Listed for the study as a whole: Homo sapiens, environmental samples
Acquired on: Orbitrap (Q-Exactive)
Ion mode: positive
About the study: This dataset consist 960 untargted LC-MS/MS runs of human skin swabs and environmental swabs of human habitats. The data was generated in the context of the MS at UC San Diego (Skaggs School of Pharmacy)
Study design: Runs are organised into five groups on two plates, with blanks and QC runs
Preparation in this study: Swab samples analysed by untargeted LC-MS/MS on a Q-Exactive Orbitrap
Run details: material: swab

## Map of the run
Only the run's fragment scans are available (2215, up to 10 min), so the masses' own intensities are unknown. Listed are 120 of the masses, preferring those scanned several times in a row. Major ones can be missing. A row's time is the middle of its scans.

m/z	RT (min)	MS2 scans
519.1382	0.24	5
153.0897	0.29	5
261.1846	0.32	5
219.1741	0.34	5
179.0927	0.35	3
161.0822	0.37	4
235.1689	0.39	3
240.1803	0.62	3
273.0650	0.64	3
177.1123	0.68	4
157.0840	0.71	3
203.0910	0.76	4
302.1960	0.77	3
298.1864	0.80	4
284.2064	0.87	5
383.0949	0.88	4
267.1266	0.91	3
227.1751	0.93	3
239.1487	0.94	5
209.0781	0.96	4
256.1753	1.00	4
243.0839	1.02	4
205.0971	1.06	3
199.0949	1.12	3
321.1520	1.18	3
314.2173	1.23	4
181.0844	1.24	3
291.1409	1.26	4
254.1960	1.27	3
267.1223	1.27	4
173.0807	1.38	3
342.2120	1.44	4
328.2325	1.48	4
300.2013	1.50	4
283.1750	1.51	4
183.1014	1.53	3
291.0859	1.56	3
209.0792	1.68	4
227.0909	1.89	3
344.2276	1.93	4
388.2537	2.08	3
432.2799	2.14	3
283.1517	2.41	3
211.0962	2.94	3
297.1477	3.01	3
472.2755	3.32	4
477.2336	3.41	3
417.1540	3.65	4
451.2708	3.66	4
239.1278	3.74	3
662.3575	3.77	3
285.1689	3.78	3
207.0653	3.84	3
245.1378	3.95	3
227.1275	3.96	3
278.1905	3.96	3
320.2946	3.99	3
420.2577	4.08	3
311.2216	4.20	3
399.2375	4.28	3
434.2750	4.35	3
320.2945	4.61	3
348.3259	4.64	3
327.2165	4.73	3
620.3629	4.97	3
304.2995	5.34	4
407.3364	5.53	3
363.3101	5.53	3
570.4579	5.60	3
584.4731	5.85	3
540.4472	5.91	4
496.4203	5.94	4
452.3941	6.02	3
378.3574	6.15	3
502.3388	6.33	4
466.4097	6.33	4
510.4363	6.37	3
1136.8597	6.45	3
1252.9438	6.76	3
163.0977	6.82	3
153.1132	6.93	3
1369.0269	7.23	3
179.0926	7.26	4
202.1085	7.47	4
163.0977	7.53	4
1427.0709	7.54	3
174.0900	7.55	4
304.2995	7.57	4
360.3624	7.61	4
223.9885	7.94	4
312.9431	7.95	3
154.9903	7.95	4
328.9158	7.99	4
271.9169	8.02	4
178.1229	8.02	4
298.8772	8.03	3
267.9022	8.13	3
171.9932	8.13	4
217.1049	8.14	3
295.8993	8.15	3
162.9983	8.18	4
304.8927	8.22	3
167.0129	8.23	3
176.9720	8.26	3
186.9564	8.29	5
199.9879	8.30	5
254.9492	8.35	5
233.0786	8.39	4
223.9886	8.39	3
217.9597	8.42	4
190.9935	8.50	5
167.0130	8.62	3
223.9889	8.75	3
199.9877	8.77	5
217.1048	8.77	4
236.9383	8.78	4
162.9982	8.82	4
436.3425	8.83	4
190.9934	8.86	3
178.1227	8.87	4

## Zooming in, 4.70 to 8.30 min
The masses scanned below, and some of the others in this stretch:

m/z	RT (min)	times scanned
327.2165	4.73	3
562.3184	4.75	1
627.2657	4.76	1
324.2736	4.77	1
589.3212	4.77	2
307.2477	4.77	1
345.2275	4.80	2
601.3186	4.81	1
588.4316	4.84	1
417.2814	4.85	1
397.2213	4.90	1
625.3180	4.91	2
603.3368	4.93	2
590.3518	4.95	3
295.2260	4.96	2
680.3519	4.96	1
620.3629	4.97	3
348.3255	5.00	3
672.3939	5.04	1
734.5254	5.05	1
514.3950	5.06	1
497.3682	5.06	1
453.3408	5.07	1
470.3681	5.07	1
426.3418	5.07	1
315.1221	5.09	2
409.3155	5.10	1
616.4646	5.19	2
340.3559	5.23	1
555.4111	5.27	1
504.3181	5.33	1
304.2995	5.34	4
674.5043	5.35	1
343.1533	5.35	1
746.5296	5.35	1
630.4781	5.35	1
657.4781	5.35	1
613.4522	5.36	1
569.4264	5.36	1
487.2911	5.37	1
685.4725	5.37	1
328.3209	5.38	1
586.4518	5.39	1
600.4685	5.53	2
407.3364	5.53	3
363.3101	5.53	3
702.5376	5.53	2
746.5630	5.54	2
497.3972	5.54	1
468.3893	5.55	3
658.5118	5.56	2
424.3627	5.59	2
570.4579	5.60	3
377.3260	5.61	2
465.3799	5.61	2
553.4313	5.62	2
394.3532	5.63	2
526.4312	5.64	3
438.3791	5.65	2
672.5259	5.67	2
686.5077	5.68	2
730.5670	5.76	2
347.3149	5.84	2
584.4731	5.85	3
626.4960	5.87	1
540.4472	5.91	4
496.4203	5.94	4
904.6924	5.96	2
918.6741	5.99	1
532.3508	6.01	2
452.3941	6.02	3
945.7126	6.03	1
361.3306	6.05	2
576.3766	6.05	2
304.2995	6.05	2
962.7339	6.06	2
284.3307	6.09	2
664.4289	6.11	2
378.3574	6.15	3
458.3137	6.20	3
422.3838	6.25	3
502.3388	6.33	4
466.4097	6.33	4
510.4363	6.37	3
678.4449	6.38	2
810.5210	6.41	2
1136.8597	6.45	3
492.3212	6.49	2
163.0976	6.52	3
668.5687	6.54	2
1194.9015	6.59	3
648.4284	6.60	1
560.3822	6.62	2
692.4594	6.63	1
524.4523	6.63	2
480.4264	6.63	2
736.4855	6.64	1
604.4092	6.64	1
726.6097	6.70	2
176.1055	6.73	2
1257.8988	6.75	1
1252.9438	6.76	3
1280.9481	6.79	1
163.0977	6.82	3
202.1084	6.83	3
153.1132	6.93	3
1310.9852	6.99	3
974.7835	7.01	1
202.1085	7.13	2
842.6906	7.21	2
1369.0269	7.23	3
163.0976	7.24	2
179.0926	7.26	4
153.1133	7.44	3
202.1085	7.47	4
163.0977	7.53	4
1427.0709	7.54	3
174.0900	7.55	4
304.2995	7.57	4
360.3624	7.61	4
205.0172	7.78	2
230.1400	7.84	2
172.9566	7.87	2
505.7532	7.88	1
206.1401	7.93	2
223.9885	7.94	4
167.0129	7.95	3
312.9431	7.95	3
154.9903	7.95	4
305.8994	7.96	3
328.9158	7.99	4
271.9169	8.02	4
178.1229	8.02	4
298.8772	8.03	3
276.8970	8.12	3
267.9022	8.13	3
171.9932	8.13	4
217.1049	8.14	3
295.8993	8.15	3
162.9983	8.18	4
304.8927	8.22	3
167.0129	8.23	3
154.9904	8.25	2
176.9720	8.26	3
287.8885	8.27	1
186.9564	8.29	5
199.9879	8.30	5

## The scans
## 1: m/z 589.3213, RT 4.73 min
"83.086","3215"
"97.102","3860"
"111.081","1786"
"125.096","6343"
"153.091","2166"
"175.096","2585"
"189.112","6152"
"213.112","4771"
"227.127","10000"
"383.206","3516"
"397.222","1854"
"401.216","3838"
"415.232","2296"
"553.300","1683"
Tentative composition C29H49O12+.
Peaks: m/z 83.086 C6H11+ | m/z 97.102 C7H13+ | m/z 111.081 C7H11O+ | m/z 125.096 C8H13O+ | m/z 153.091 C9H13O2+ | m/z 175.096 C8H15O4+ | m/z 189.112 C9H17O4+ | m/z 213.112 C11H17O4+ | m/z 227.127 C12H19O4+ | m/z 383.206 C20H31O7+ | m/z 397.222 C21H33O7+ | m/z 401.216 C20H33O8+ | m/z 415.232 C21H35O8+ | m/z 553.300 C29H45O10+ (loss of 2 H2O)

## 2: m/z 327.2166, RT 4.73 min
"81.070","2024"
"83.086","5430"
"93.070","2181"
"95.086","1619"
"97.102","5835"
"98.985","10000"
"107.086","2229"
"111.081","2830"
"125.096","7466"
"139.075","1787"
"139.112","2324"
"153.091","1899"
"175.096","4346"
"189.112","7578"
Tentative composition C18H31O5+. (p = 0.82).
Peaks: m/z 81.070 C6H9+ | m/z 83.086 C6H11+ | m/z 93.070 C7H9+ | m/z 95.086 C7H11+ | m/z 97.102 C7H13+ | m/z 107.086 C8H11+ | m/z 111.081 C7H11O+ | m/z 125.096 C8H13O+ | m/z 139.075 C8H11O2+ | m/z 139.112 C9H15O+ | m/z 153.091 C9H13O2+ | m/z 175.096 C8H15O4+ | m/z 189.112 C9H17O4+

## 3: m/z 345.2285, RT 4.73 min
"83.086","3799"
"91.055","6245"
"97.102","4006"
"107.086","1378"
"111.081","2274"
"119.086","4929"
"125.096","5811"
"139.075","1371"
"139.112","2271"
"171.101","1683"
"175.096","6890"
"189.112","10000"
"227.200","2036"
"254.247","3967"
Likely formula C18H32O6 ([M+H]+, ion C18H33O6+). This scan alone may not settle the call. (p = 0.79).
Peaks: m/z 83.086 C6H11+ | m/z 91.055 C7H7+ | m/z 97.102 C7H13+ | m/z 107.086 C8H11+ | m/z 111.081 C7H11O+ | m/z 119.086 C9H11+ | m/z 125.096 C8H13O+ | m/z 139.075 C8H11O2+ | m/z 139.112 C9H15O+ | m/z 171.101 C9H15O3+ | m/z 175.096 C8H15O4+ | m/z 189.112 C9H17O4+ | m/z 227.200 C14H27O2+

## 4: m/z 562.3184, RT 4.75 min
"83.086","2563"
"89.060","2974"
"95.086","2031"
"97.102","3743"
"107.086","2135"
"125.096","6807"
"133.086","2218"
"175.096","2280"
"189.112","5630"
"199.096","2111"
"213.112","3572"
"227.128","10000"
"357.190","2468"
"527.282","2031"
Neutral losses: H2O + NH3 to 527.282. Fragments with one fitting formula: 125.096 C8H13O+, 107.086 C8H11+, 97.102 C7H13+, 95.086 C7H11+, 89.060 C4H9O2+, 83.086 C6H11+. Often a marker: 89.060 (polyethylene glycol unit); isomers are possible. No confident formula. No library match.

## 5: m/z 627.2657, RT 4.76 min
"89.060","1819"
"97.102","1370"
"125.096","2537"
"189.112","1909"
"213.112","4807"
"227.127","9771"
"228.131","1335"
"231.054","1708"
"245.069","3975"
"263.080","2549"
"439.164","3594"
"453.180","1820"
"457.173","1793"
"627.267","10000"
Fragments with one fitting formula: 125.096 C8H13O+, 97.102 C7H13+, 89.060 C4H9O2+. Often a marker: 89.060 (polyethylene glycol unit); isomers are possible. No confident formula. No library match.

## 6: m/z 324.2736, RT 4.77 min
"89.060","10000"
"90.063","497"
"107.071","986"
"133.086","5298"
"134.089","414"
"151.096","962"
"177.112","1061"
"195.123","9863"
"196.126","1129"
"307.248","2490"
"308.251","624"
Likely CCCCCCCCOCCOCCOCCOCCO (C16H34O5, [M+NH4]+). (p = 0.72). Class: Organooxygen compounds.
Peaks: m/z 89.060 C4H9O2+ | m/z 107.071 C4H11O3+ | m/z 151.096 C6H15O4+ | m/z 177.112 C8H17O4+ | m/z 195.123 C8H19O5+ | m/z 307.248 C16H35O5+ (loss of NH3)
Ranked candidates for C16H34O5 [M+NH4]+: CCCCCCCCOCCOCCOCCOCCO 0.72 | not listed 0.28

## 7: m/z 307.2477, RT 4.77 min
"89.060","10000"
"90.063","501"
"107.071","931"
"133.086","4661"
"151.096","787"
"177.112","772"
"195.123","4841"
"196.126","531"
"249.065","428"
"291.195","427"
Appears at about the same time as scan 6, and together they fit one molecule, C16H34O5, as [M+NH4]+ there and [M+H]+ here. The ion is then C16H35O5+.
Peaks: m/z 89.060 C4H9O2+ | m/z 107.071 C4H11O3+ | m/z 151.096 C6H15O4+ | m/z 177.112 C8H17O4+ | m/z 195.123 C8H19O5+
Ranked candidates for C16H34O5 [M+H]+: CCCCCCCCOCCOCCOCCOCCO 0.34 | not listed 0.66

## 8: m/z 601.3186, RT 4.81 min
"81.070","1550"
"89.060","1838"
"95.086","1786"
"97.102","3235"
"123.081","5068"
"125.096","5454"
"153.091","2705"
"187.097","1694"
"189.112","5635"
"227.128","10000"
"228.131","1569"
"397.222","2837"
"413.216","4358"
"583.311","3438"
Likely formula C30H48O12 ([M+H]+, ion C30H49O12+). (p = 0.93).
Peaks: m/z 81.070 C6H9+ | m/z 89.060 C4H9O2+ | m/z 95.086 C7H11+ | m/z 97.102 C7H13+ | m/z 123.081 C8H11O+ | m/z 125.096 C8H13O+ | m/z 153.091 C9H13O2+ | m/z 187.097 C9H15O4+ | m/z 189.112 C9H17O4+ | m/z 227.128 C12H19O4+ | m/z 397.222 C21H33O7+ | m/z 413.216 C21H33O8+ | m/z 583.311 C30H47O11+ (loss of H2O)

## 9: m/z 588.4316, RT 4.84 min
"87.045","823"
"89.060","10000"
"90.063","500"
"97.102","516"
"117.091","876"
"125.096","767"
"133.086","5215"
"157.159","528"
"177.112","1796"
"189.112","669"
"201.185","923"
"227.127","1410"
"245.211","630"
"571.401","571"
Likely formula C28H58O11 ([M+NH4]+, ion C28H62NO11+). (p = 0.99). Class: Organooxygen compounds.
Peaks: m/z 87.045 C4H7O2+ | m/z 89.060 C4H9O2+ | m/z 97.102 C7H13+ | m/z 117.091 C6H13O2+ | m/z 125.096 C8H13O+ | m/z 157.159 C10H21O+ | m/z 177.112 C8H17O4+ | m/z 189.112 C9H17O4+ | m/z 201.185 C12H25O2+ | m/z 227.127 C12H19O4+ | m/z 245.211 C14H29O3+
Ranked candidates for C28H58O11 [M+NH4]+: CCCCCCCCOCCOCCOCCOCCOCCOCCOCCOCCOCCOCCO 0.44 | not listed 0.56

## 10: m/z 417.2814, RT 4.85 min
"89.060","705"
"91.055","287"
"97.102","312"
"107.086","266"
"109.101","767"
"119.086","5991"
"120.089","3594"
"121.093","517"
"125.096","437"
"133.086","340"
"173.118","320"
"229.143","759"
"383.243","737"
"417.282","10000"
Likely formula C20H42O7 ([M+Na]+, ion C20H42NaO7+). This ion alone may not settle the call. (p = 0.93).
Peaks: m/z 89.060 C4H9O2+ | m/z 91.055 C7H7+ | m/z 97.102 C7H13+ | m/z 107.086 C8H11+ | m/z 109.101 C8H13+ | m/z 119.086 C9H11+ | m/z 125.096 C8H13O+ | m/z 173.118 C9H17O3+ | m/z 229.143 C12H21O4+ | m/z 417.282 precursor

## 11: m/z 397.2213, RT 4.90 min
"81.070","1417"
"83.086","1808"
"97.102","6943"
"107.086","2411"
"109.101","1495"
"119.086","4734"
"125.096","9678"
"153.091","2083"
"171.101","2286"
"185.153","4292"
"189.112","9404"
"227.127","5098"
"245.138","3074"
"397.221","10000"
Tentative composition C21H33O7+. This ion alone may not settle the call. (p = 0.52).
Peaks: m/z 81.070 C6H9+ | m/z 83.086 C6H11+ | m/z 97.102 C7H13+ | m/z 107.086 C8H11+ | m/z 109.101 C8H13+ | m/z 119.086 C9H11+ | m/z 125.096 C8H13O+ | m/z 153.091 C9H13O2+ | m/z 171.101 C9H15O3+ | m/z 185.153 C11H21O2+ | m/z 189.112 C9H17O4+ | m/z 227.127 C12H19O4+ | m/z 245.138 C12H21O5+ | m/z 397.221 precursor

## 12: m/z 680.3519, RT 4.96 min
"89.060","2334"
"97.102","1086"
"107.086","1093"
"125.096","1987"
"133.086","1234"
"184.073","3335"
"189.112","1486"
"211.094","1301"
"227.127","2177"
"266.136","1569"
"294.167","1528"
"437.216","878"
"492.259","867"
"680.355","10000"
Fragments with one fitting formula: 125.096 C8H13O+, 107.086 C8H11+, 97.102 C7H13+, 89.060 C4H9O2+. Often a marker: 89.060 (polyethylene glycol unit); isomers are possible. No confident formula. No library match.

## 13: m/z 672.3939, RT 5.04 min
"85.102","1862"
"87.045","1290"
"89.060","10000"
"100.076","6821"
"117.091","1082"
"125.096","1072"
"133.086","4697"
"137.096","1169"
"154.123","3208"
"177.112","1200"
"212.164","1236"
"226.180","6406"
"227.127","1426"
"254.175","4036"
Tentative composition C34H58NO12+. (p = 0.78).
Peaks: m/z 85.102 C6H13+ | m/z 87.045 C4H7O2+ | m/z 89.060 C4H9O2+ | m/z 100.076 C5H10NO+ | m/z 117.091 C6H13O2+ | m/z 125.096 C8H13O+ | m/z 137.096 C9H13O+ | m/z 154.123 C9H16NO+ | m/z 177.112 C8H17O4+ | m/z 212.164 C12H22NO2+ | m/z 226.180 C13H24NO2+ | m/z 227.127 C12H19O4+ | m/z 254.175 C14H24NO3+

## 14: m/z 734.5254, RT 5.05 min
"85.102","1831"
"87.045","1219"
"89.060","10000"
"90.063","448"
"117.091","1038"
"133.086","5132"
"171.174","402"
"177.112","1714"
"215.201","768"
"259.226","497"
Likely formula C35H72O14 ([M+NH4]+, ion C35H76NO14+). (p = 0.93).
Peaks: m/z 85.102 C6H13+ | m/z 87.045 C4H7O2+ | m/z 89.060 C4H9O2+ | m/z 117.091 C6H13O2+ | m/z 171.174 C11H23O+ | m/z 177.112 C8H17O4+ | m/z 215.201 C13H27O2+ | m/z 259.226 C15H31O3+
Ranked candidates for C35H72O14 [M+NH4]+: CCCCCCCCCOCCOCCOCCOCCOCCOCCOCCOCCOCCOCCOCCOCCOCCO 0.48 | not listed 0.52

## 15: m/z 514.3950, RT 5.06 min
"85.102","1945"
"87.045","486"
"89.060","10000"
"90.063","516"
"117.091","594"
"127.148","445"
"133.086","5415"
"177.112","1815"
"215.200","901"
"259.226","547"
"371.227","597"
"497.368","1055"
[M+NH4]+ of C25H52O9; best candidate, uncertain: CCCCCCCCCOCCOCCOCCOCCOCCOCCOCCOCCO. (p = 0.65). Class: Organooxygen compounds.
Peaks: m/z 85.102 C6H13+ | m/z 87.045 C4H7O2+ | m/z 89.060 C4H9O2+ | m/z 117.091 C6H13O2+ | m/z 127.148 C9H19+ | m/z 177.112 C8H17O4+ | m/z 215.200 C13H27O2+ | m/z 259.226 C15H31O3+ | m/z 371.227 C16H35O9+ | m/z 497.368 C25H53O9+ (loss of NH3)
Ranked candidates for C25H52O9 [M+NH4]+: CCCCCCCCCOCCOCCOCCOCCOCCOCCOCCOCCO 0.65 | not listed 0.35

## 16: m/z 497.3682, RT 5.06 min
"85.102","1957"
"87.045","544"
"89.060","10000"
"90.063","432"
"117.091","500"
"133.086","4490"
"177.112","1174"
Elutes with scan 15, and together they fit one molecule, C25H52O9, as [M+NH4]+ there and [M+H]+ here. The ion is then C25H53O9+.
Peaks: m/z 85.102 C6H13+ | m/z 87.045 C4H7O2+ | m/z 89.060 C4H9O2+ | m/z 117.091 C6H13O2+ | m/z 177.112 C8H17O4+

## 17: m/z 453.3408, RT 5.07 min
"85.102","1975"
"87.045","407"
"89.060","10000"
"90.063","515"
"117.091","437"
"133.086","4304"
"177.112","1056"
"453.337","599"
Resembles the [M+H]+ spectrum of Laureth-5 (CCCCCCCCCCCCOCCOCCOCCOCCOCCO, m/z 407.3367); the precursor differs by +CH2O2. (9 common, 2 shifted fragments) Likely C23H48O8, observed as [M+H]+. The link is tentative.
Peaks: m/z 85.102 C6H13+ | m/z 87.045 C4H7O2+ | m/z 89.060 C4H9O2+ | m/z 117.091 C6H13O2+ | m/z 177.112 C8H17O4+

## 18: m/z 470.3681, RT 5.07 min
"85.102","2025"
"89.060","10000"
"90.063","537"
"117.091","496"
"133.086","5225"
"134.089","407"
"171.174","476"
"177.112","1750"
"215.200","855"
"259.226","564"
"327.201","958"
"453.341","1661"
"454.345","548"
Elutes with scan 17, and the two masses fit one molecule, C23H48O8, as [M+H]+ there and [M+NH4]+ here. [M+NH4]+ of C23H48O8; best candidate, uncertain: CCCCCCCCCOCCOCCOCCOCCOCCOCCOCCO. (p = 0.62). Class: Organooxygen compounds.
Peaks: m/z 85.102 C6H13+ | m/z 89.060 C4H9O2+ | m/z 117.091 C6H13O2+ | m/z 171.174 C11H23O+ | m/z 177.112 C8H17O4+ | m/z 215.200 C13H27O2+ | m/z 327.201 C14H31O8+ | m/z 453.341 C23H49O8+ (loss of NH3)
Ranked candidates for C23H48O8 [M+NH4]+: CCCCCCCCCOCCOCCOCCOCCOCCOCCOCCO 0.62 | not listed 0.38

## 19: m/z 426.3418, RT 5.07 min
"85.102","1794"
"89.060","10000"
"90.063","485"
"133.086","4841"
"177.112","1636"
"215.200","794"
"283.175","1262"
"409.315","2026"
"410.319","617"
[M+NH4]+ of C21H44O7; best candidate, uncertain: CCCCCCCCCOCCOCCOCCOCCOCCOCCO. (p = 0.66). Class: Organooxygen compounds.
Peaks: m/z 85.102 C6H13+ | m/z 89.060 C4H9O2+ | m/z 177.112 C8H17O4+ | m/z 215.200 C13H27O2+ | m/z 283.175 C12H27O7+ | m/z 409.315 C21H45O7+ (loss of NH3)
Ranked candidates for C21H44O7 [M+NH4]+: CCCCCCCCCOCCOCCOCCOCCOCCOCCO 0.66 | not listed 0.34

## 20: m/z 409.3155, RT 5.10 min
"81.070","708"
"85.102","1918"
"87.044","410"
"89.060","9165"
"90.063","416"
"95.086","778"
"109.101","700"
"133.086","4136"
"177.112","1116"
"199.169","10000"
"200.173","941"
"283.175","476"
Comes out with scan 19, and the two masses fit one molecule, C21H44O7, as [M+NH4]+ there and [M+H]+ here. The ion is then C21H45O7+.
Peaks: m/z 81.070 C6H9+ | m/z 85.102 C6H13+ | m/z 87.044 C4H7O2+ | m/z 89.060 C4H9O2+ | m/z 95.086 C7H11+ | m/z 109.101 C8H13+ | m/z 177.112 C8H17O4+ | m/z 199.169 C12H23O2+ | m/z 283.175 C12H27O7+
Ranked candidates for C21H44O7 [M+H]+: CCCCCCCCCOCCOCCOCCOCCOCCOCCO 0.26 | not listed 0.74

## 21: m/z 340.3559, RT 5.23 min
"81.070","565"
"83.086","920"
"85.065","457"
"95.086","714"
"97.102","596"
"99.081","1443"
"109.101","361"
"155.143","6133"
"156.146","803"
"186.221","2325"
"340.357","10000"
Likely formula C22H46NO ([M]+, ion C22H46NO+). (p = 0.81).
Peaks: m/z 81.070 C6H9+ | m/z 83.086 C6H11+ | m/z 85.065 C5H9O+ | m/z 95.086 C7H11+ | m/z 97.102 C7H13+ | m/z 99.081 C6H11O+ | m/z 109.101 C8H13+ | m/z 155.143 C10H19O+ | m/z 186.221 C12H28N+ | m/z 340.357 precursor
Ranked candidates for C22H46NO [M]+: CCCCCCCCCC[N+](C)(C)CCCCCCCCC(C)=O (in silico) 0.21 | not listed 0.79

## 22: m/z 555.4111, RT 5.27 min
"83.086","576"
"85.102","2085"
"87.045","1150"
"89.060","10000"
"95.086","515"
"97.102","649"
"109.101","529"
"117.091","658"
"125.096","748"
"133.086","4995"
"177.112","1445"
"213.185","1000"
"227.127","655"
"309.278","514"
Tentative composition C28H59O10+. This ion alone may not settle the call. (p = 0.60).
Peaks: m/z 83.086 C6H11+ | m/z 85.102 C6H13+ | m/z 87.045 C4H7O2+ | m/z 89.060 C4H9O2+ | m/z 95.086 C7H11+ | m/z 97.102 C7H13+ | m/z 109.101 C8H13+ | m/z 117.091 C6H13O2+ | m/z 125.096 C8H13O+ | m/z 177.112 C8H17O4+ | m/z 213.185 C13H25O2+ | m/z 227.127 C12H19O4+

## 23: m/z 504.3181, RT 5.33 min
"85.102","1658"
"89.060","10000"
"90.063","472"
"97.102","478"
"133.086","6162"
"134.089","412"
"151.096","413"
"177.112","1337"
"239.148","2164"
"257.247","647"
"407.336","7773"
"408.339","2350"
Likely C12-alkyl-5-ethoxy-sulfate, CCCCCCCCCCCCOCCOCCOCCOCCOCCOS(=O)(=O)O or a close isomer (C22H46O9S, [M+NH4]+). (p = 0.73). Class: Organic sulfuric acids and derivatives.
Peaks: m/z 85.102 C6H13+ | m/z 89.060 C4H9O2+ | m/z 97.102 C7H13+ | m/z 151.096 C6H15O4+ | m/z 177.112 C8H17O4+ | m/z 239.148 C10H23O6+ | m/z 257.247 C16H33O2+ | m/z 407.336 C22H47O6+ (loss of H3NO3S)

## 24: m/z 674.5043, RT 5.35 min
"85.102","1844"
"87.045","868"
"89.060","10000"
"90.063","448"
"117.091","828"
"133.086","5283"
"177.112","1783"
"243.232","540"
[M+NH4]+ of C33H68O12; a weak lead is CCCCCCCCCCCOCCOCCOCCOCCOCCOCCOCCOCCOCCOCCOCCO or something close to it. (p = 0.62). Class: Organooxygen compounds.
Peaks: m/z 85.102 C6H13+ | m/z 87.045 C4H7O2+ | m/z 89.060 C4H9O2+ | m/z 117.091 C6H13O2+ | m/z 177.112 C8H17O4+ | m/z 243.232 C15H31O2+

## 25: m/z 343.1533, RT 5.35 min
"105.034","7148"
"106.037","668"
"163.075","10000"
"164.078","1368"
[M+H]+ of C20H22O5; best candidate, uncertain: Di(propylene glycol) dibenzoate, CC(COCC(C)OC(=O)c1ccccc1)OC(=O)c1ccccc1. (p = 0.61). Class: Benzene and substituted derivatives.
Peaks: m/z 105.034 C7H5O+ | m/z 163.075 C10H11O2+
Ranked candidates for C20H22O5 [M+H]+: Di(propylene glycol) dibenzoate, CC(COCC(C)OC(=O)c1ccccc1)OC(=O)c1ccccc1 0.61 | 2-(2-benzoyloxypropoxy)propyl benzoate, CC(COC(=O)c1ccccc1)OCC(C)OC(=O)c1ccccc1 0.11 | 3-(3-benzoyloxypropoxy)propyl benzoate, O=C(OCCCOCCCOC(=O)c1ccccc1)c1ccccc1 0.10 | 2-(1-benzoyloxypropan-2-yloxy)propyl benzoate, CC(COC(=O)c1ccccc1)OC(C)COC(=O)c1ccccc1 0.09 | not listed 0.09

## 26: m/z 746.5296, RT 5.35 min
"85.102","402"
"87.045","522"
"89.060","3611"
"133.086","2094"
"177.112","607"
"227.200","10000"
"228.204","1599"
[M+NH4]+ of C36H72O14; a weak lead is CCCCCCCCCCCC(=O)OCCOCCOCCOCCOCCOCCOCCOCCOCCOCCOCCOCCO or something close to it. (p = 0.70).
Peaks: m/z 85.102 C6H13+ | m/z 87.045 C4H7O2+ | m/z 89.060 C4H9O2+ | m/z 177.112 C8H17O4+ | m/z 227.200 C14H27O2+

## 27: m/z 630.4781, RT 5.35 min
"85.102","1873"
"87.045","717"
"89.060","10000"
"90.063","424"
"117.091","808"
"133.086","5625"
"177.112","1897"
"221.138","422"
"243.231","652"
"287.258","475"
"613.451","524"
[M+NH4]+ of C31H64O11; a weak lead is CCCCCCCCCCCOCCOCCOCCOCCOCCOCCOCCOCCOCCOCCO or something close to it. (p = 0.58). Class: Organooxygen compounds.
Peaks: m/z 85.102 C6H13+ | m/z 87.045 C4H7O2+ | m/z 89.060 C4H9O2+ | m/z 117.091 C6H13O2+ | m/z 177.112 C8H17O4+ | m/z 221.138 C10H21O5+ | m/z 243.231 C15H31O2+ | m/z 287.258 C17H35O3+ | m/z 613.451 C31H65O11+ (loss of NH3)

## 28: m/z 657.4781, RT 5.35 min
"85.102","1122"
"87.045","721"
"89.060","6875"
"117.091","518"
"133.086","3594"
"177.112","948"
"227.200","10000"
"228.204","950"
Comes out with scan 24, and together they fit one molecule, C33H68O12, as [M+NH4]+ there and [M+H]+ here. [M+H]+ of C33H68O12; a weak lead is CCCCCCCCCCCOCCOCCOCCOCCOCCOCCOCCOCCOCCOCCOCCO or something close to it. (p = 0.63).
Peaks: m/z 85.102 C6H13+ | m/z 87.045 C4H7O2+ | m/z 89.060 C4H9O2+ | m/z 117.091 C6H13O2+ | m/z 177.112 C8H17O4+ | m/z 227.200 C14H27O2+

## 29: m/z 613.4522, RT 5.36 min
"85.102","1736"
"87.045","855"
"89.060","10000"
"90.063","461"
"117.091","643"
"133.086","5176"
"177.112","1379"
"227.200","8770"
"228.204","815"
Appears at about the same time as scan 27, and together they fit one molecule, C31H64O11, as [M+NH4]+ there and [M+H]+ here. [M+H]+ of C31H64O11; a weak lead is CCCCCCCCCCCOCCOCCOCCOCCOCCOCCOCCOCCOCCOCCO or something close to it. (p = 0.58).
Peaks: m/z 85.102 C6H13+ | m/z 87.045 C4H7O2+ | m/z 89.060 C4H9O2+ | m/z 117.091 C6H13O2+ | m/z 177.112 C8H17O4+ | m/z 227.200 C14H27O2+

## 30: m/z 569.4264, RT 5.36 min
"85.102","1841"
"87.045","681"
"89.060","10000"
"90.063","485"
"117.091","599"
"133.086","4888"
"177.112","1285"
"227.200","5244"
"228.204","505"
Composition C29H61O10+; not identified further. (p = 0.96). Class: Organooxygen compounds.
Peaks: m/z 85.102 C6H13+ | m/z 87.045 C4H7O2+ | m/z 89.060 C4H9O2+ | m/z 117.091 C6H13O2+ | m/z 177.112 C8H17O4+ | m/z 227.200 C14H27O2+

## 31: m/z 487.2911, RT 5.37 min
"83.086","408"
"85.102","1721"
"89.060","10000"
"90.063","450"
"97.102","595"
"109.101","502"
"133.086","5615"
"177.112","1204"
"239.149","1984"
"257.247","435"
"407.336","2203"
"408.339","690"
Appears at about the same time as scan 23, and together they fit one molecule, C22H46O9S, as [M+NH4]+ there and [M+H]+ here. [M+H]+ of C22H46O9S; a weak lead is C12-alkyl-5-ethoxy-sulfate, CCCCCCCCCCCCOCCOCCOCCOCCOCCOS(=O)(=O)O or something close to it. (p = 0.61). Class: Organic sulfuric acids and derivatives.
Peaks: m/z 83.086 C6H11+ | m/z 85.102 C6H13+ | m/z 89.060 C4H9O2+ | m/z 97.102 C7H13+ | m/z 109.101 C8H13+ | m/z 177.112 C8H17O4+ | m/z 239.149 C10H23O6+ | m/z 257.247 C16H33O2+ | m/z 407.336 C22H47O6+ (loss of SO3)

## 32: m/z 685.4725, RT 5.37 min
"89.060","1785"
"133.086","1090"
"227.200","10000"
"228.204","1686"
Likely CCCCCCCCCCCC(=O)OCCOCCOCCOCCOCCOCCOCCOCCOCCOCCOCCO or a close isomer (C34H68O13, [M+H]+). (p = 0.73).
Peaks: m/z 89.060 C4H9O2+ | m/z 227.200 C14H27O2+

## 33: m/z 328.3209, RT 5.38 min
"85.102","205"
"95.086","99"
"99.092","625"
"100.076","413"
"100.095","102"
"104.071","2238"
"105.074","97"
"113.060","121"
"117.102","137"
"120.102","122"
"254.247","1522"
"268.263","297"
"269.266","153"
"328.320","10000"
Composition C20H42NO2+; not identified further. (p = 0.95).
Peaks: m/z 85.102 C6H13+ | m/z 95.086 C7H11+ | m/z 100.076 C5H10NO+ | m/z 104.071 C4H10NO2+ | m/z 113.060 C6H9O2+ | m/z 120.102 C5H14NO2+ | m/z 254.247 C16H32NO+ (loss of C4H10O) | m/z 268.263 C17H34NO+ (loss of C3H8O) | m/z 328.320 precursor
Ranked candidates for C20H41NO2 [M+H]+: carboxymethyl-hexadecyl-dimethylazanium, CCCCCCCCCCCCCCCC[N+](C)(C)CC(=O)[O-] 0.23 | not listed 0.77

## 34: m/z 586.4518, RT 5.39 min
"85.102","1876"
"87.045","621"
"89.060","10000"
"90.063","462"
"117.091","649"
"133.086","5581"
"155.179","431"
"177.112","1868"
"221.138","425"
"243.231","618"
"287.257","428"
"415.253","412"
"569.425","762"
[M+NH4]+ of C29H60O10; a weak lead is CCCCCCCCCCCOCCOCCOCCOCCOCCOCCOCCOCCOCCO or something close to it. (p = 0.60). Class: Organooxygen compounds.
Peaks: m/z 85.102 C6H13+ | m/z 87.045 C4H7O2+ | m/z 89.060 C4H9O2+ | m/z 117.091 C6H13O2+ | m/z 155.179 C11H23+ | m/z 177.112 C8H17O4+ | m/z 221.138 C10H21O5+ | m/z 243.231 C15H31O2+ | m/z 287.257 C17H35O3+ | m/z 415.253 C18H39O10+ | m/z 569.425 C29H61O10+ (loss of NH3)

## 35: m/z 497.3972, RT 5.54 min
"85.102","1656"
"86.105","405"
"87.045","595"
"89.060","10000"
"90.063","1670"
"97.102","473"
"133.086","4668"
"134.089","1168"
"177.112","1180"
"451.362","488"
Fragments with one fitting formula: 89.060 C4H9O2+, 87.045 C4H7O2+, 85.102 C6H13+. Often a marker: 89.060 (polyethylene glycol unit); isomers are possible. No confident formula. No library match.

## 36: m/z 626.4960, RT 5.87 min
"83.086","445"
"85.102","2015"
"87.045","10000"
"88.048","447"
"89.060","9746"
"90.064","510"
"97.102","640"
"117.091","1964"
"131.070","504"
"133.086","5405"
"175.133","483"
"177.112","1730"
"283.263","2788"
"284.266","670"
Fragments with one fitting formula: 131.070 C6H11O3+, 117.091 C6H13O2+, 97.102 C7H13+, 89.060 C4H9O2+, 87.045 C4H7O2+, 85.102 C6H13+. Often a marker: 89.060 (polyethylene glycol unit); isomers are possible. No confident formula. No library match.

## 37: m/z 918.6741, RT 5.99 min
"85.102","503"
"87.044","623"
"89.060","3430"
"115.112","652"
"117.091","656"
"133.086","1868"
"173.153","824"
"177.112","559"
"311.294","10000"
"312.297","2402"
[M+NH4]+ of C46H92O16; a weak lead is CCCCCCCCCCCCCCCCCC(=O)OCCOCCOCCOCCOCCOCCOCCOCCOCCOCCOCCOCCOCCOCCO or something close to it. (p = 0.69). Class: Fatty Acyls.
Peaks: m/z 85.102 C6H13+ | m/z 87.044 C4H7O2+ | m/z 89.060 C4H9O2+ | m/z 115.112 C7H15O+ | m/z 117.091 C6H13O2+ | m/z 173.153 C10H21O2+ | m/z 177.112 C8H17O4+ | m/z 311.294 C20H39O2+

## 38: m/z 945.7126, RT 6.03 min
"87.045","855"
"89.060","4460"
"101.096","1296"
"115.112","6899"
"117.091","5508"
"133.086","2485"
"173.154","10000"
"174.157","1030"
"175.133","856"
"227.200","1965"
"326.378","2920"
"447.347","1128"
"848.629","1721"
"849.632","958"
Fragments with one fitting formula: 117.091 C6H13O2+, 115.112 C7H15O+, 101.096 C6H13O+, 89.060 C4H9O2+, 87.045 C4H7O2+. Often a marker: 89.060 (polyethylene glycol unit); isomers are possible. No confident formula. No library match.

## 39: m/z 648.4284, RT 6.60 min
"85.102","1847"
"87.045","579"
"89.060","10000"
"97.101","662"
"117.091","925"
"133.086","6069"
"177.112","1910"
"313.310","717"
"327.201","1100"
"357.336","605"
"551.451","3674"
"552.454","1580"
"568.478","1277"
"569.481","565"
Tentative composition C33H62NO11+. This spectrum alone may not be enough to confirm it. (p = 0.63).
Peaks: m/z 85.102 C6H13+ | m/z 87.045 C4H7O2+ | m/z 89.060 C4H9O2+ | m/z 97.101 C7H13+ | m/z 117.091 C6H13O2+ | m/z 177.112 C8H17O4+ | m/z 313.310 C20H41O2+ | m/z 327.201 C14H31O8+ | m/z 357.336 C22H45O3+

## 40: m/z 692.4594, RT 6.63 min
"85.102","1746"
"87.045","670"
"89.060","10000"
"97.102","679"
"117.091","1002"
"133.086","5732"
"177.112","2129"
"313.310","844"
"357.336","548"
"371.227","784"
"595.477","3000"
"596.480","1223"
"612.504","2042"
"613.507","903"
Tentative composition C35H66NO12+. This spectrum alone may not be enough to confirm it. (p = 0.72).
Peaks: m/z 85.102 C6H13+ | m/z 87.045 C4H7O2+ | m/z 89.060 C4H9O2+ | m/z 97.102 C7H13+ | m/z 117.091 C6H13O2+ | m/z 177.112 C8H17O4+ | m/z 313.310 C20H41O2+ | m/z 357.336 C22H45O3+ | m/z 371.227 C16H35O9+
Ranked candidates for C35H62O12 [M+NH4]+: CCCCCCCCc1ccc(OCCOCCOCCOCCOCCOCCOCCOCCOCCOCCC(=O)O)cc1 0.12 | CCCCCCCCc1ccc(OCCOCCOCCOCCOCCOCCOCCOCCOCCOCC(=O)OC)cc1 0.04 | not listed 0.84

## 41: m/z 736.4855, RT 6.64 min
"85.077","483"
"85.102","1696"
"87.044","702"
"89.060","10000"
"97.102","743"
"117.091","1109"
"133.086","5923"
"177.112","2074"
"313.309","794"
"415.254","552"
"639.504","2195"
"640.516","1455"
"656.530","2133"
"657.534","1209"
[M+NH4]+ of C34H70O13S; a weak lead is CCCCCCCCCCCCCCCCOCCOCCOCCOCCOCCOCCOCCOCCOCCOS(=O)(=O)O or something close to it. (p = 0.56).
Peaks: m/z 85.102 C6H13+ | m/z 87.044 C4H7O2+ | m/z 89.060 C4H9O2+ | m/z 97.102 C7H13+ | m/z 117.091 C6H13O2+ | m/z 177.112 C8H17O4+ | m/z 313.309 C20H41O2+ | m/z 415.254 C18H39O10+ | m/z 639.504 C34H71O10+ (loss of H3NO3S)

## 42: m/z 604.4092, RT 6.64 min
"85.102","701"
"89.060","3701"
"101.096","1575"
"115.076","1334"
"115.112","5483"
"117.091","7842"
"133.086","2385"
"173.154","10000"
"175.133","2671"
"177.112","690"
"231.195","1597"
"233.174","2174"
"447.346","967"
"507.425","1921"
[M+NH4]+ of C28H58O10S; a weak lead is CCCCCCCCCCCCCCCCOCCOCCOCCOCCOCCOCCOS(=O)(=O)O or something close to it. (p = 0.64). Class: Organic sulfuric acids and derivatives. This scan alone may not settle the call.
Peaks: m/z 85.102 C6H13+ | m/z 89.060 C4H9O2+ | m/z 101.096 C6H13O+ | m/z 115.076 C6H11O2+ | m/z 115.112 C7H15O+ | m/z 117.091 C6H13O2+ | m/z 173.154 C10H21O2+ | m/z 175.133 C9H19O3+ | m/z 177.112 C8H17O4+ | m/z 231.195 C13H27O3+ | m/z 233.174 C12H25O4+ | m/z 507.425 C28H59O7+ (loss of H3NO3S)

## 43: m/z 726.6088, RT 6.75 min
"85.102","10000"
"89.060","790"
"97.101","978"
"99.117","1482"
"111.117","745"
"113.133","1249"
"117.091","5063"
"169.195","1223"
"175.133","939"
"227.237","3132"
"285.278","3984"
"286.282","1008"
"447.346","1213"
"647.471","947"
Tentative composition C39H84NO10+. (p = 0.67).
Peaks: m/z 85.102 C6H13+ | m/z 97.101 C7H13+ | m/z 99.117 C7H15+ | m/z 111.117 C8H15+ | m/z 113.133 C8H17+ | m/z 117.091 C6H13O2+ | m/z 169.195 C12H25+ | m/z 175.133 C9H19O3+ | m/z 227.237 C15H31O+ | m/z 285.278 C18H37O2+
Ranked candidates for C39H80O10 [M+NH4]+: CCCCCCCCCCCCOCC(C)OCC(C)OCC(C)OCC(C)OCC(C)OCC(C)OCC(C)OCC(C)OCC(C)O (in silico) 0.13 | CCCCCCCCCCCCOC(C)COC(C)COC(C)COC(C)COC(C)COC(C)COC(C)COC(C)COC(C)CO 0.06 | CCCCCCCCCCCCCCCOCC(C)OCC(C)OCC(C)OCC(C)OCC(C)OCC(C)OCCOCCOCCO 0.04 | not listed 0.77

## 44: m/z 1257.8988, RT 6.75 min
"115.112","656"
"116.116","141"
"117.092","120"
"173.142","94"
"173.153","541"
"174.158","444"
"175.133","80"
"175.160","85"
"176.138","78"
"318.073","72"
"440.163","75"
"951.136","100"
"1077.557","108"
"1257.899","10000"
Fragments with one fitting formula: 117.092 C6H13O2+, 115.112 C7H15O+. No confident formula. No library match.

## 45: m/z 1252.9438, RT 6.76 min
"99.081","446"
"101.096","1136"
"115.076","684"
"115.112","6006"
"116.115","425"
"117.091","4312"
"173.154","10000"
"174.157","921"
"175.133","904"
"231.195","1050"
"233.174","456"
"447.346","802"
Fragments with one fitting formula: 117.091 C6H13O2+, 115.112 C7H15O+, 115.076 C6H11O2+, 101.096 C6H13O+. No confident formula. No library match.

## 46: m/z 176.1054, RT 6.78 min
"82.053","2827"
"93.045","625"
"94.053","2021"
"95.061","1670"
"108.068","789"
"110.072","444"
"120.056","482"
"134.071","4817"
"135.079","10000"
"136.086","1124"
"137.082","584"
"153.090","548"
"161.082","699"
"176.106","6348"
Fragments with one fitting formula: 137.082 C6H9N4+, 134.071 C7H8N3+. No confident formula. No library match.

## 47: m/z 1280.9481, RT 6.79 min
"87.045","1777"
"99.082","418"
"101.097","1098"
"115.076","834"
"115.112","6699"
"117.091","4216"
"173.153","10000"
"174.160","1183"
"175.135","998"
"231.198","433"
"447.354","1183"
Fragments with one fitting formula: 117.091 C6H13O2+, 115.112 C7H15O+, 87.045 C4H7O2+. No confident formula. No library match.

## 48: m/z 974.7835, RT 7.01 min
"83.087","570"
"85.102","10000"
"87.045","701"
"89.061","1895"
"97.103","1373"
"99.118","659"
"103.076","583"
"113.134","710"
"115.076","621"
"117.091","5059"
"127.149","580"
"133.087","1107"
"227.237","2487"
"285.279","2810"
Fragments with one fitting formula: 127.149 C9H19+, 117.091 C6H13O2+, 103.076 C5H11O2+, 85.102 C6H13+. No confident formula. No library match.

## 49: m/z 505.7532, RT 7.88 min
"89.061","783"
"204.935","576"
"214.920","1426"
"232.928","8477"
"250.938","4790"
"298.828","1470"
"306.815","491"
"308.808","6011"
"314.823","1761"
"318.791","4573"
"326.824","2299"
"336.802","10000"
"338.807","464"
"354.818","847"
Reads as inorganic or metal-containing ion. (p = 0.80)

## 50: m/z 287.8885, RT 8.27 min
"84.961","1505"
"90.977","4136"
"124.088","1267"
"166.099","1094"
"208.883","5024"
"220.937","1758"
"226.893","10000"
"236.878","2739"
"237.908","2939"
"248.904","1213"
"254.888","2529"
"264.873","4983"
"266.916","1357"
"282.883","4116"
Reads as inorganic or metal-containing ion. (p = 0.80)

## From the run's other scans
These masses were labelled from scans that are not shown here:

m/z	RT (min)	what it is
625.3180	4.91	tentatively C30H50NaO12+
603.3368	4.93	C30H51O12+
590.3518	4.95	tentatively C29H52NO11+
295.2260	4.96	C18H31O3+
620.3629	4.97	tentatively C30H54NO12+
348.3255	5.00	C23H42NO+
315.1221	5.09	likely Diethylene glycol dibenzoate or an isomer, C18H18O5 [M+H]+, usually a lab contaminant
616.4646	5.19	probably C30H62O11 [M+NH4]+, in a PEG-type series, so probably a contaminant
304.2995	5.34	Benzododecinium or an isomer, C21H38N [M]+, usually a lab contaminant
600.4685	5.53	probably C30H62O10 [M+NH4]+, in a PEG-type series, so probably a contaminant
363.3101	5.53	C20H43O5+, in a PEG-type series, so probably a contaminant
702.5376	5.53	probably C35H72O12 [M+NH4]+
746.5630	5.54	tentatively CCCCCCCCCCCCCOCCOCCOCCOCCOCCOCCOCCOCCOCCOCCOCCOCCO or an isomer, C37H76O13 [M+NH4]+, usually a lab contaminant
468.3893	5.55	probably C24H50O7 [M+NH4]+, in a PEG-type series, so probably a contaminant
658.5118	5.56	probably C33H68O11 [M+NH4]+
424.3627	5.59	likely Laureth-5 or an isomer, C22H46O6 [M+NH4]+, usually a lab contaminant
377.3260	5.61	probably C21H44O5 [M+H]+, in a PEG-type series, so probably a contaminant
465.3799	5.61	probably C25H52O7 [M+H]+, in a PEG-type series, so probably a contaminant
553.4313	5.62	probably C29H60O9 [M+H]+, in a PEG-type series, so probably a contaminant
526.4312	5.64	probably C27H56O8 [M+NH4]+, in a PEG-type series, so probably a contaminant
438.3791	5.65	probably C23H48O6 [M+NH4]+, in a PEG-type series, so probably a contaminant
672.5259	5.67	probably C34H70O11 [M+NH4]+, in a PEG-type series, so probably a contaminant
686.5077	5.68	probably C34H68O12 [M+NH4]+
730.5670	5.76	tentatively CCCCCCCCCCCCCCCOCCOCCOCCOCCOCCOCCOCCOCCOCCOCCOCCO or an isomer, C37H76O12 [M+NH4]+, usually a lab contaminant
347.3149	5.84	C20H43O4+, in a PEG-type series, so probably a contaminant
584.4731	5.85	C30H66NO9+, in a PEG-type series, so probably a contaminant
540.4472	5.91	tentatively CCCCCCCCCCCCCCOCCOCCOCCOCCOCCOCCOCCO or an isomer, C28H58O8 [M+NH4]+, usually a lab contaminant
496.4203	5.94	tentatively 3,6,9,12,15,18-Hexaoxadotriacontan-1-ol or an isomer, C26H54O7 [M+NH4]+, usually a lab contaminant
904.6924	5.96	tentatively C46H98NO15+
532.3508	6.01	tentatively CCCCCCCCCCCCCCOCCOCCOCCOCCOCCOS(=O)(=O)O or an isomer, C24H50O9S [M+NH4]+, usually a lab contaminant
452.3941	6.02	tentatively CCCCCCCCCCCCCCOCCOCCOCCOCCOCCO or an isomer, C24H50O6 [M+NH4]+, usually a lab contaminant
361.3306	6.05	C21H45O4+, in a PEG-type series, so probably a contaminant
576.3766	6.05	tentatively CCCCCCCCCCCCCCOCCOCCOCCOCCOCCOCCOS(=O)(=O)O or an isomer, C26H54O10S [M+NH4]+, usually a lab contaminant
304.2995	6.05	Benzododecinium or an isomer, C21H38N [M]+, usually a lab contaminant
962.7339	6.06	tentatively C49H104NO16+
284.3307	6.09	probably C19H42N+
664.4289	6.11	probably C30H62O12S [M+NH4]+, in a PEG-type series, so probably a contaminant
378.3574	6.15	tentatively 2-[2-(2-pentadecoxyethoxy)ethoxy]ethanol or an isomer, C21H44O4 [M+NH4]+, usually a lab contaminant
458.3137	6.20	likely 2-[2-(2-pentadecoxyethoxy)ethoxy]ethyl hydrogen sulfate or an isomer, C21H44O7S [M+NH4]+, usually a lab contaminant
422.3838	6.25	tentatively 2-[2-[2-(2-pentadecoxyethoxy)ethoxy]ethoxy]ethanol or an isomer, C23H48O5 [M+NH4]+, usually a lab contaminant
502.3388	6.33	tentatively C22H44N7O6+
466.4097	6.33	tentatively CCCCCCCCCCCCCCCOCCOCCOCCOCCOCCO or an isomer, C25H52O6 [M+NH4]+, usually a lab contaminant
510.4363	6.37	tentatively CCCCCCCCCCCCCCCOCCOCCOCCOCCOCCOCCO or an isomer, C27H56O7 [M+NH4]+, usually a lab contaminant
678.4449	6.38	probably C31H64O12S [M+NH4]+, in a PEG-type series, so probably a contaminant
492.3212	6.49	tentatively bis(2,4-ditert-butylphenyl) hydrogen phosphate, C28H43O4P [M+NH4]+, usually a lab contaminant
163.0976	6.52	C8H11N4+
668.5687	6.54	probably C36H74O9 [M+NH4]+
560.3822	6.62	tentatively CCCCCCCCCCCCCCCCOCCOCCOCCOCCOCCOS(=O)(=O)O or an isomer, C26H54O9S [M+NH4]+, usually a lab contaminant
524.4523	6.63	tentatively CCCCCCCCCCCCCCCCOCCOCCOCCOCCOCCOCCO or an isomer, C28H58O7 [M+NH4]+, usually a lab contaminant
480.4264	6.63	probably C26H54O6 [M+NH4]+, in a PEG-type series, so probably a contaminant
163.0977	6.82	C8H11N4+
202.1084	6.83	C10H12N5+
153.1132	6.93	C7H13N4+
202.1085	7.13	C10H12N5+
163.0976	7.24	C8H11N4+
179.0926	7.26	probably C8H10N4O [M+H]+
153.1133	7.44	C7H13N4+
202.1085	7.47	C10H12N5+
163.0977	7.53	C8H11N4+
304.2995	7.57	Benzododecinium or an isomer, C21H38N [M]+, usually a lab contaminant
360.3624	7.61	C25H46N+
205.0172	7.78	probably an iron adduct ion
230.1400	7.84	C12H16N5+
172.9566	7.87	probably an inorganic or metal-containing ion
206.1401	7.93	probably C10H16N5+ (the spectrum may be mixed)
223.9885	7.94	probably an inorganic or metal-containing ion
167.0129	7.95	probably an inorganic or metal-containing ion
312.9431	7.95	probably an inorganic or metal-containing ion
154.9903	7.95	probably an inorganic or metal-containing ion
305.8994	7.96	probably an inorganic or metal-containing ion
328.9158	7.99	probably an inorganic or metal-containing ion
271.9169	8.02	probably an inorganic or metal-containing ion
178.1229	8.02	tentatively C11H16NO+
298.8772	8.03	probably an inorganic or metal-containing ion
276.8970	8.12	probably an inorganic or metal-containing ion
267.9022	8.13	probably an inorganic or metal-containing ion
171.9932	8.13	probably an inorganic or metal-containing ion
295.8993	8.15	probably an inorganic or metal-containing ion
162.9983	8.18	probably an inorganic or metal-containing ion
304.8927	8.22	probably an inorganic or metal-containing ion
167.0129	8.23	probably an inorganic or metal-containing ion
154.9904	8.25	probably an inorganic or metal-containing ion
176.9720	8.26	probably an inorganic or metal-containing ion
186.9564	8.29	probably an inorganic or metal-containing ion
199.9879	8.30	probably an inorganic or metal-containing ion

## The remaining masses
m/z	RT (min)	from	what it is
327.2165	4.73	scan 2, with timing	probably [M+H-H2O]+ of the molecule that gives 345.2275 (C18H32O6)
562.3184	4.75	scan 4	unlabelled
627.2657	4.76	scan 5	unlabelled
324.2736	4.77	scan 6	likely CCCCCCCCOCCOCCOCCOCCO, C16H34O5 [M+NH4]+, usually a lab contaminant
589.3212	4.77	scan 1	tentatively C29H49O12+
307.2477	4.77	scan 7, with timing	probably [M+H]+ of the molecule that gives 324.2736 (likely CCCCCCCCOCCOCCOCCOCCO), usually a lab contaminant
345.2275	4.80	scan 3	probably C18H32O6 [M+H]+
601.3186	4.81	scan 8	probably C30H48O12 [M+H]+
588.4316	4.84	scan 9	probably C28H58O11 [M+NH4]+, in a PEG-type series, so probably a contaminant
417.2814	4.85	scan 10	probably C20H42O7 [M+Na]+
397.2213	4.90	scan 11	tentatively C21H33O7+
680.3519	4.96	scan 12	unlabelled
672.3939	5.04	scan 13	tentatively C34H58NO12+
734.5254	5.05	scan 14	probably C35H72O14 [M+NH4]+, in a PEG-type series, so probably a contaminant
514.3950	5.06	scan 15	tentatively CCCCCCCCCOCCOCCOCCOCCOCCOCCOCCOCCO, C25H52O9 [M+NH4]+, usually a lab contaminant
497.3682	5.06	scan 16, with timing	probably [M+H]+ of the molecule that gives 514.3950 (tentatively CCCCCCCCCOCCOCCOCCOCCOCCOCCOCCOCCO), usually a lab contaminant
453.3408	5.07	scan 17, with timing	probably [M+H]+ of the molecule that gives 470.3681 (tentatively CCCCCCCCCOCCOCCOCCOCCOCCOCCOCCO), usually a lab contaminant
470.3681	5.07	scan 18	tentatively CCCCCCCCCOCCOCCOCCOCCOCCOCCOCCO, C23H48O8 [M+NH4]+, usually a lab contaminant
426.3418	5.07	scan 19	tentatively CCCCCCCCCOCCOCCOCCOCCOCCOCCO, C21H44O7 [M+NH4]+, usually a lab contaminant
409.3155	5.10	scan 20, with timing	probably [M+H]+ of the molecule that gives 426.3418 (tentatively CCCCCCCCCOCCOCCOCCOCCOCCOCCO), usually a lab contaminant
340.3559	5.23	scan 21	probably C22H46NO [M]+
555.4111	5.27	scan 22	tentatively C28H59O10+, in a PEG-type series, so probably a contaminant
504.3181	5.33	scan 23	likely C12-alkyl-5-ethoxy-sulfate or an isomer, C22H46O9S [M+NH4]+, usually a lab contaminant
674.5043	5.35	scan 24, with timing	probably [M+NH4]+ of the molecule that gives 657.4781 (C33H68O12), usually a lab contaminant
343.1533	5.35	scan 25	tentatively Di(propylene glycol) dibenzoate, C20H22O5 [M+H]+, usually a lab contaminant
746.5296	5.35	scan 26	tentatively CCCCCCCCCCCC(=O)OCCOCCOCCOCCOCCOCCOCCOCCOCCOCCOCCOCCO or an isomer, C36H72O14 [M+NH4]+, usually a lab contaminant
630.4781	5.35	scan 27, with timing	probably [M+NH4]+ of the molecule that gives 613.4522 (tentatively CCCCCCCCCCCOCCOCCOCCOCCOCCOCCOCCOCCOCCOCCO or an isomer), usually a lab contaminant
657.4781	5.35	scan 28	tentatively CCCCCCCCCCCOCCOCCOCCOCCOCCOCCOCCOCCOCCOCCOCCO or an isomer, C33H68O12 [M+H]+, usually a lab contaminant
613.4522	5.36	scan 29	tentatively CCCCCCCCCCCOCCOCCOCCOCCOCCOCCOCCOCCOCCOCCO or an isomer, C31H64O11 [M+H]+, usually a lab contaminant
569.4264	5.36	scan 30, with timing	probably [M+H]+ of the molecule that gives 586.4518 (tentatively CCCCCCCCCCCOCCOCCOCCOCCOCCOCCOCCOCCOCCO or an isomer), usually a lab contaminant
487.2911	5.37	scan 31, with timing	probably [M+H]+ of the molecule that gives 504.3181 (likely C12-alkyl-5-ethoxy-sulfate or an isomer), usually a lab contaminant
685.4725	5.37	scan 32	likely CCCCCCCCCCCC(=O)OCCOCCOCCOCCOCCOCCOCCOCCOCCOCCOCCO or an isomer, C34H68O13 [M+H]+, usually a lab contaminant
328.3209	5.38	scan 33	C20H42NO2+
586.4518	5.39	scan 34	tentatively CCCCCCCCCCCOCCOCCOCCOCCOCCOCCOCCOCCOCCO or an isomer, C29H60O10 [M+NH4]+, usually a lab contaminant
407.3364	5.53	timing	probably [M+H]+ of the molecule that gives 424.3627 (likely Laureth-5 or an isomer), usually a lab contaminant
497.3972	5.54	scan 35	unlabelled
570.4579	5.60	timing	probably [M+NH4]+ of the molecule that gives 553.4313 (C29H60O9), in a PEG-type series, so probably a contaminant
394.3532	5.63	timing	probably [M+NH4]+ of the molecule that gives 377.3260 (C21H44O5), in a PEG-type series, so probably a contaminant
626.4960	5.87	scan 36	unlabelled
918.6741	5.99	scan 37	tentatively CCCCCCCCCCCCCCCCCC(=O)OCCOCCOCCOCCOCCOCCOCCOCCOCCOCCOCCOCCOCCOCCO or an isomer, C46H92O16 [M+NH4]+, usually a lab contaminant
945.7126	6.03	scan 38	unlabelled
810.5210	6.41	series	probably an ethoxylated polymer, in a series 44.026 Da apart in neutral mass
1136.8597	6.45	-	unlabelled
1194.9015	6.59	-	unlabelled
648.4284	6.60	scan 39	tentatively C33H62NO11+
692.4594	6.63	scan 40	tentatively C35H66NO12+
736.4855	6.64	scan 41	tentatively CCCCCCCCCCCCCCCCOCCOCCOCCOCCOCCOCCOCCOCCOCCOS(=O)(=O)O or an isomer, C34H70O13S [M+NH4]+, usually a lab contaminant
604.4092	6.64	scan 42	tentatively CCCCCCCCCCCCCCCCOCCOCCOCCOCCOCCOCCOS(=O)(=O)O or an isomer, C28H58O10S [M+NH4]+, usually a lab contaminant
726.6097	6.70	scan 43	tentatively C39H84NO10+
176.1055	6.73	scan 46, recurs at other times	unlabelled (perhaps background, or a peak's tail)
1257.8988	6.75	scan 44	unlabelled
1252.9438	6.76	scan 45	unlabelled
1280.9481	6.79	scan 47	unlabelled
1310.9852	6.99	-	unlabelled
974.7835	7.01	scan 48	unlabelled
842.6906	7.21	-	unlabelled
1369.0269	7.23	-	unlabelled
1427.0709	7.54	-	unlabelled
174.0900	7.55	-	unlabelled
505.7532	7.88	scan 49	probably an inorganic or metal-containing ion
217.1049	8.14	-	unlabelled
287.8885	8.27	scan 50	probably an inorganic or metal-containing ion

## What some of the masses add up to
- At 4.77 min, 2 masses probably come from one molecule, likely CCCCCCCCOCCOCCOCCOCCO (C16H34O5), usually a lab contaminant: 324.2736 [M+NH4]+ and 307.2477 [M+H]+.
- At 4.80 min, 2 masses probably come from one molecule, C18H32O6: 345.2275 [M+H]+ and 327.2165 [M+H-H2O]+.
- At 5.06 min, 2 masses probably come from one molecule, tentatively CCCCCCCCCOCCOCCOCCOCCOCCOCCOCCOCCO (C25H52O9), usually a lab contaminant: 514.3950 [M+NH4]+ and 497.3682 [M+H]+.
- At 5.07 min, 2 masses probably come from one molecule, tentatively CCCCCCCCCOCCOCCOCCOCCOCCOCCOCCO (C23H48O8), usually a lab contaminant: 470.3681 [M+NH4]+ and 453.3408 [M+H]+.
- At 5.07 min, 2 masses probably come from one molecule, tentatively CCCCCCCCCOCCOCCOCCOCCOCCOCCO (C21H44O7), usually a lab contaminant: 426.3418 [M+NH4]+ and 409.3155 [M+H]+.
- At 5.33 min, 2 masses probably come from one molecule, likely C12-alkyl-5-ethoxy-sulfate or an isomer (C22H46O9S), usually a lab contaminant: 504.3181 [M+NH4]+ and 487.2911 [M+H]+.
- At 5.35 min, 2 masses probably come from one molecule, tentatively CCCCCCCCCCCOCCOCCOCCOCCOCCOCCOCCOCCOCCOCCOCCO or an isomer (C33H68O12), usually a lab contaminant: 657.4781 [M+H]+ and 674.5043 [M+NH4]+.
- At 5.36 min, 2 masses probably come from one molecule, tentatively CCCCCCCCCCCOCCOCCOCCOCCOCCOCCOCCOCCOCCOCCO or an isomer (C31H64O11), usually a lab contaminant: 613.4522 [M+H]+ and 630.4781 [M+NH4]+.
- At 5.39 min, 2 masses probably come from one molecule, tentatively CCCCCCCCCCCOCCOCCOCCOCCOCCOCCOCCOCCOCCO or an isomer (C29H60O10), usually a lab contaminant: 586.4518 [M+NH4]+ and 569.4264 [M+H]+.
- At 5.59 min, 2 masses probably come from one molecule, likely Laureth-5 or an isomer (C22H46O6), usually a lab contaminant: 424.3627 [M+NH4]+ and 407.3364 [M+H]+.
- At 5.61 min, 2 masses probably come from one molecule, C21H44O5, in a PEG-type series, so probably a contaminant: 377.3260 [M+H]+ and 394.3532 [M+NH4]+.
- At 5.62 min, 2 masses probably come from one molecule, C29H60O9, in a PEG-type series, so probably a contaminant: 553.4313 [M+H]+ and 570.4579 [M+NH4]+.